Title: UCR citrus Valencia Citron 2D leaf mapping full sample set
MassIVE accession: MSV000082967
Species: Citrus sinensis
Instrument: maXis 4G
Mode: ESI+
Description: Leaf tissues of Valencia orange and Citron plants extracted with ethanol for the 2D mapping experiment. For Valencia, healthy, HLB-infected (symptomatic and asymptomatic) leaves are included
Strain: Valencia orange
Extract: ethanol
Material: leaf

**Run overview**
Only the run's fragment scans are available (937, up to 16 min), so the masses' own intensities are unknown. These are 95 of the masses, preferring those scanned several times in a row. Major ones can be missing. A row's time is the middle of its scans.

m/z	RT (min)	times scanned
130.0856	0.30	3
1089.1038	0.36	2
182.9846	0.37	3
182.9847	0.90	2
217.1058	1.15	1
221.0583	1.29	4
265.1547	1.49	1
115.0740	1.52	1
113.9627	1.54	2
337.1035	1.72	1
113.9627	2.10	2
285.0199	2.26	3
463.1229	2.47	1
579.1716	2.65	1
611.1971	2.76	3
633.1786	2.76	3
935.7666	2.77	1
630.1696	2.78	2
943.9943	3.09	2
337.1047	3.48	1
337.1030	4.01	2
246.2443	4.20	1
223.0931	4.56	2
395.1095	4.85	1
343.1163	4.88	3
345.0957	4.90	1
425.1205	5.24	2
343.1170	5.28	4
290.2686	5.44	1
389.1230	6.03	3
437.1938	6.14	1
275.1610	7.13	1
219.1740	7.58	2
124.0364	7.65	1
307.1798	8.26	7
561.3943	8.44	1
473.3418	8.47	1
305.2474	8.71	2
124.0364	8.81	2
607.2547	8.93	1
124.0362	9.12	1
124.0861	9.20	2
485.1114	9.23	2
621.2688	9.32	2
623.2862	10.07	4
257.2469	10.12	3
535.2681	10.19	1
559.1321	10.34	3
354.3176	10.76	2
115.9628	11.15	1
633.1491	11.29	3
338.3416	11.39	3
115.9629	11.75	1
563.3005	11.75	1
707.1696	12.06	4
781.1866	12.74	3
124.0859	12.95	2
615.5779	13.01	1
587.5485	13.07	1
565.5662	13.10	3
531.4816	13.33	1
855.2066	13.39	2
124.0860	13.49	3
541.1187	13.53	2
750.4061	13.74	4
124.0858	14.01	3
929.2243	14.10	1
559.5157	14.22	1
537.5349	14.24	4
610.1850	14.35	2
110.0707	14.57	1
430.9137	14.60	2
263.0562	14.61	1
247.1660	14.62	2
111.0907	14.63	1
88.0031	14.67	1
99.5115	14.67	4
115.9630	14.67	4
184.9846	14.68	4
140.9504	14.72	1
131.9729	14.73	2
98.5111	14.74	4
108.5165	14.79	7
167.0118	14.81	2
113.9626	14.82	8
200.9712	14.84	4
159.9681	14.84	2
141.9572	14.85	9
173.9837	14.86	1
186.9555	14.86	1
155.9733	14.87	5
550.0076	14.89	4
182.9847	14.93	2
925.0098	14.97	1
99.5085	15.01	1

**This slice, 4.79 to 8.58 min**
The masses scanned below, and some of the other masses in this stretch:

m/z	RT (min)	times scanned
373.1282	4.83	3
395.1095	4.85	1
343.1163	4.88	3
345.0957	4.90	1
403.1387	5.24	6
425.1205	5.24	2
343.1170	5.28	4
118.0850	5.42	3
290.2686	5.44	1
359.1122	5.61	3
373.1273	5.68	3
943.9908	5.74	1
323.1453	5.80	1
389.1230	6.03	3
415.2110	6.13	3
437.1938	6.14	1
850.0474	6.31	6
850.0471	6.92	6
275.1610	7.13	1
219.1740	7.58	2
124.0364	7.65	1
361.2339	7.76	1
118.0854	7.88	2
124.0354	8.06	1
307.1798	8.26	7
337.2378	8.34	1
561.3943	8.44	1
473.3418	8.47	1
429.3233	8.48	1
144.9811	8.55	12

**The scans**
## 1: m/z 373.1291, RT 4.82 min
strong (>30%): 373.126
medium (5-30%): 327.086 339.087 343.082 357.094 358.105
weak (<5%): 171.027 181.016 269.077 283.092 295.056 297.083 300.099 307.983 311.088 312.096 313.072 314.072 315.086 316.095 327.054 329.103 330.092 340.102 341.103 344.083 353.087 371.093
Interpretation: Likely Sinensetin, COc1ccc(-c2cc(=O)c3c(OC)c(OC)c(OC)cc3o2)cc1OC or a close isomer (C20H20O7, [M+H]+). Likely class: Flavonoids.
Possible structures for C20H20O7 [M+H]+ (probability):
  Sinensetin, COc1ccc(-c2cc(=O)c3c(OC)c(OC)c(OC)cc3o2)cc1OC: 0.48
  COc1ccc(-c2cc(=O)c3cc(OC)c(OC)c(OC)c3o2)cc1OC: 0.05
  7,8,3',4',5'-pentamethoxyflavone, COc1cc(-c2cc(=O)c3ccc(OC)c(OC)c3o2)cc(OC)c1OC: 0.04
  other: 0.43
Annotated peaks:
  311.088 C18H15O5+ (C2H6O2 lost)
  313.072 C17H13O6+ (C3H8O lost)
  315.086 C17H15O6+ (C3H6O lost)
  327.086 C18H15O6+ (C2H6O lost)
  329.103 C18H17O6+ (C2H4O lost)
  339.087 C19H15O6+
  341.103 C19H17O6+ (CH4O lost)
  343.082 C18H15O7+ (C2H6 lost)
  357.094 C19H17O7+ (CH4 lost)
  373.126 precursor

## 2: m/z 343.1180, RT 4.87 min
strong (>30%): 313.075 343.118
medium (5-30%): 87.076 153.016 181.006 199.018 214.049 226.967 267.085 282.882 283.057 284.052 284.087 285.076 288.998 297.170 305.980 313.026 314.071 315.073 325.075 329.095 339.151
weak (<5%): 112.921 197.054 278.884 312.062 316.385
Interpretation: Ion C19H19O6+, likely [M+H]+ of C19H18O6; structure open.

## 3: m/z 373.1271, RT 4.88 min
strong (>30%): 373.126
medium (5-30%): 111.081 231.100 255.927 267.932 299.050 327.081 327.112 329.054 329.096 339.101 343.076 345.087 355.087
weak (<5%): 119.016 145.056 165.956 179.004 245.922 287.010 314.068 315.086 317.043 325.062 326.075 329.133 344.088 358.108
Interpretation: Ion C20H21O7+, likely [M+H]+ of C20H20O7; structure open.

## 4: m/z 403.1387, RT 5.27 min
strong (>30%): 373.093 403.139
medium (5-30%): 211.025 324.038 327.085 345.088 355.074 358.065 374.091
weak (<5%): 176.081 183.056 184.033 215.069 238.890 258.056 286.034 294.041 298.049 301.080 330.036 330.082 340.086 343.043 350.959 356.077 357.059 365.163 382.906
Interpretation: Tentatively Nobiletin, COc1ccc(-c2cc(=O)c3c(OC)c(OC)c(OC)c(OC)c3o2)cc1OC or a related isomer (C21H22O8, [M+H]+). Likely class: Flavonoids.
Possible structures for C21H22O8 [M+H]+ (probability):
  Nobiletin, COc1ccc(-c2cc(=O)c3c(OC)c(OC)c(OC)c(OC)c3o2)cc1OC: 0.26
  COc1ccc(OC)c(-c2cc(=O)c3c(OC)c(OC)c(OC)c(OC)c3o2)c1: 0.06
  Hexamethylquercetagetin, COc1ccc(-c2oc3cc(OC)c(OC)c(OC)c3c(=O)c2OC)cc1OC: 0.04
  other: 0.64
Annotated peaks:
  215.069 C13H11O3+
  327.085 C18H15O6+ (C3H8O2 lost)
  373.093 C19H17O8+ (C2H6 lost)
  403.139 precursor

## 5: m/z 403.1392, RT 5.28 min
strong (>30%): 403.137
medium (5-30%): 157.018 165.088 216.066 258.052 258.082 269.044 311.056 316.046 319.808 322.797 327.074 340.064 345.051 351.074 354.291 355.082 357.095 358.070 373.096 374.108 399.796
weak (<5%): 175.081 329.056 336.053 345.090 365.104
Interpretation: The ion is C21H23O8+. This scan alone may not settle the call.

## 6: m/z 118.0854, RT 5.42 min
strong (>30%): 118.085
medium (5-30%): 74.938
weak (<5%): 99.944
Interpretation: Best ion formula, uncertain: C5H12NO2+. This scan alone may not settle the call.

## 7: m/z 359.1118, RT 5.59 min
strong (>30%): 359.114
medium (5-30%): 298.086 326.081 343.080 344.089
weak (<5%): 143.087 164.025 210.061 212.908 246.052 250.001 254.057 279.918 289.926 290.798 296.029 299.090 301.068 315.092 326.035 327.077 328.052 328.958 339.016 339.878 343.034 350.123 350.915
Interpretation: Ion C19H19O7+, likely [M+H]+ of C19H18O7; structure open.

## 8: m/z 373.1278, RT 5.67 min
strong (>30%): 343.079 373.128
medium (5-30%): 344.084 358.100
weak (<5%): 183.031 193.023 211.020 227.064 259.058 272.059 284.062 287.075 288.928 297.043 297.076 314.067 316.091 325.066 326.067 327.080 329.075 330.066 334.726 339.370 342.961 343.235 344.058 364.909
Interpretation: Ion C20H21O7+, likely [M+H]+ of C20H20O7; structure open.

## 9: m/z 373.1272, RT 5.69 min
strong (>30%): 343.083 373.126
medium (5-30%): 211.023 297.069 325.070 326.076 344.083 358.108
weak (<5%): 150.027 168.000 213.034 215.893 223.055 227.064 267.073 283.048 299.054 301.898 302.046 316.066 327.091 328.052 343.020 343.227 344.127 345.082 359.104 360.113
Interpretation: Tentatively Tangeritin, COc1ccc(-c2cc(=O)c3c(OC)c(OC)c(OC)c(OC)c3o2)cc1 or a related isomer (C20H20O7, [M+H]+). Likely class: Flavonoids.
Possible structures for C20H20O7 [M+H]+ (probability):
  Tangeritin, COc1ccc(-c2cc(=O)c3c(OC)c(OC)c(OC)c(OC)c3o2)cc1: 0.11
  Sinensetin, COc1ccc(-c2cc(=O)c3c(OC)c(OC)c(OC)cc3o2)cc1OC: 0.03
  other: 0.86
Annotated peaks:
  211.023 C9H7O6+
  299.054 C16H11O6+ (C4H10O lost)
  325.070 C18H13O6+
  343.083 C18H15O7+ (C2H6 lost)
  373.126 precursor

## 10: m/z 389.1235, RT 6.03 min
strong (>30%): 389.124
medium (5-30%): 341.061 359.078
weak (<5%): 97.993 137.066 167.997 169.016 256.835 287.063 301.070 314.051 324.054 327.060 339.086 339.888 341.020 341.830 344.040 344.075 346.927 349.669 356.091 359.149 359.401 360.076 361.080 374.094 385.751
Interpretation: Ion C20H21O8+, likely [M+H]+ of C20H20O8; structure open.

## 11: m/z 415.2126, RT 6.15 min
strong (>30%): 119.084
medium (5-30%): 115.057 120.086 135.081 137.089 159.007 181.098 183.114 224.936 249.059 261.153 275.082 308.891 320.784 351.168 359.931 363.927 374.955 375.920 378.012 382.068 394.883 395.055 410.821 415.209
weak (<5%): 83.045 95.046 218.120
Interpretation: Ion C24H31O6+, likely [M+H]+ of C24H30O6; structure open. Much of the strong signal is not assigned to this ion.

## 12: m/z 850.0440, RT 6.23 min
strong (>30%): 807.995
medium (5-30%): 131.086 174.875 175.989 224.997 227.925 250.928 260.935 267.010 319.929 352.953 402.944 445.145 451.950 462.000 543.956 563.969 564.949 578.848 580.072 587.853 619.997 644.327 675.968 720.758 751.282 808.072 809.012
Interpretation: Mass differences fit C3H6 to 807.995.

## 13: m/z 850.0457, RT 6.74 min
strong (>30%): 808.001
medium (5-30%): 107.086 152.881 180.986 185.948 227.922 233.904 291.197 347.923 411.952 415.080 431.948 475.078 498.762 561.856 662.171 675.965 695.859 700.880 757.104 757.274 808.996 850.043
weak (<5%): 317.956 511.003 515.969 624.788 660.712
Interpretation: Mass differences fit C3H6 to 808.001.

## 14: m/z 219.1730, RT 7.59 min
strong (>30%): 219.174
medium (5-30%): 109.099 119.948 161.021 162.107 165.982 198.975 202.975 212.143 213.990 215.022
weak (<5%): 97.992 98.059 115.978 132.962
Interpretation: Best ion formula, uncertain: C15H23O+. This scan alone may not settle the call.

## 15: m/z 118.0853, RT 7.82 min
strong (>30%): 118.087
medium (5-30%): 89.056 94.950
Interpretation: The ion is C5H12NO2+. This scan alone may not settle the call.

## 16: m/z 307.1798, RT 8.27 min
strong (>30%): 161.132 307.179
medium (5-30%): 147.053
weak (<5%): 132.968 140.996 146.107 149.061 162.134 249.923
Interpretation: The ion is C20H23N2O+. This scan alone may not settle the call.
Annotated peaks:
  161.132 C12H17+
  307.179 precursor

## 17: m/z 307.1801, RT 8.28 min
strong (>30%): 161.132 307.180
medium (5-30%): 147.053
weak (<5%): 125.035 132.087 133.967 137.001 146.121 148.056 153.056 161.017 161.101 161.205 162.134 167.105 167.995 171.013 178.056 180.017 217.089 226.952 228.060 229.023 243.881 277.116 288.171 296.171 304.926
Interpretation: The ion is C20H23N2O+. This scan alone may not settle the call.
Annotated peaks:
  161.132 C12H17+
  307.180 precursor

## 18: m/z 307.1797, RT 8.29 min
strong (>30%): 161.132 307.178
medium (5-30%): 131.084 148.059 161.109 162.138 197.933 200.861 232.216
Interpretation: The ion is C20H23N2O+.

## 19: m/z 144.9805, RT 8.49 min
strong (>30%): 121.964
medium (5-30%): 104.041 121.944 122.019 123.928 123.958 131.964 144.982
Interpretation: Best ion formula, uncertain: C2H7ClO3P+. This scan alone may not settle the call. Much of the strong signal is not assigned to this ion.

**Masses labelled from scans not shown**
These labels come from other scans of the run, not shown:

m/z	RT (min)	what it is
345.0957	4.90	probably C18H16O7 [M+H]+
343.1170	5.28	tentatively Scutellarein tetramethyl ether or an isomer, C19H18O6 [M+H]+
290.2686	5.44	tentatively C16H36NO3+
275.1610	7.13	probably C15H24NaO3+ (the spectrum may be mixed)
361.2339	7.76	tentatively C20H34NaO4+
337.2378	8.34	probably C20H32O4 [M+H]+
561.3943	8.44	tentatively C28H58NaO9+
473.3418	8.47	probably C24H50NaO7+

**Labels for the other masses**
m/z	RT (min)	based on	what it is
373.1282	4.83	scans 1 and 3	likely Sinensetin or an isomer, C20H20O7 [M+H]+
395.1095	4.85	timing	probably [M+Na]+ of the molecule that gives 373.1282 (likely Sinensetin or an isomer)
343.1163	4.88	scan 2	probably C19H18O6 [M+H]+
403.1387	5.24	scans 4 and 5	tentatively Nobiletin or an isomer, C21H22O8 [M+H]+
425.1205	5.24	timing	probably [M+Na]+ of the molecule that gives 403.1387 (tentatively Nobiletin or an isomer)
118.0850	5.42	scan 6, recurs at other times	tentatively C5H12NO2+ (perhaps background, or a peak's tail)
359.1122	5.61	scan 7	probably C19H18O7 [M+H]+
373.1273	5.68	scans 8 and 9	tentatively Tangeritin or an isomer, C20H20O7 [M+H]+
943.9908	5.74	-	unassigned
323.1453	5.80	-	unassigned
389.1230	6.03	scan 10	probably C20H20O8 [M+H]+
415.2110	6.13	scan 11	probably C24H30O6 [M+H]+ (the spectrum may be mixed)
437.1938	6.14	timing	probably [M+Na]+ of the molecule that gives 415.2110 (C24H30O6)
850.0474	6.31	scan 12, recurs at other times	unassigned (perhaps background, or a peak's tail)
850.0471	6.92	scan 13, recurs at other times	unassigned (perhaps background, or a peak's tail)
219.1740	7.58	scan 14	tentatively C15H23O+
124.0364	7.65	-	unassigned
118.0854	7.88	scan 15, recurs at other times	probably C5H12NO2+ (perhaps background, or a peak's tail)
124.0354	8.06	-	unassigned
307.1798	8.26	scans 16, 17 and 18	probably C20H23N2O+
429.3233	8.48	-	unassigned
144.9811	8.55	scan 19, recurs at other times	tentatively C2H7ClO3P+ (the spectrum may be mixed) (perhaps background, or a peak's tail)

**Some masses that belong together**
- At 4.83 min, 2 masses probably come from one molecule, likely Sinensetin or an isomer (C20H20O7): 373.1282 [M+H]+ and 395.1095 [M+Na]+.
- At 5.24 min, 2 masses probably come from one molecule, tentatively Nobiletin or an isomer (C21H22O8): 403.1387 [M+H]+ and 425.1205 [M+Na]+.
- At 6.13 min, 2 masses probably come from one molecule, C24H30O6: 415.2110 [M+H]+ and 437.1938 [M+Na]+.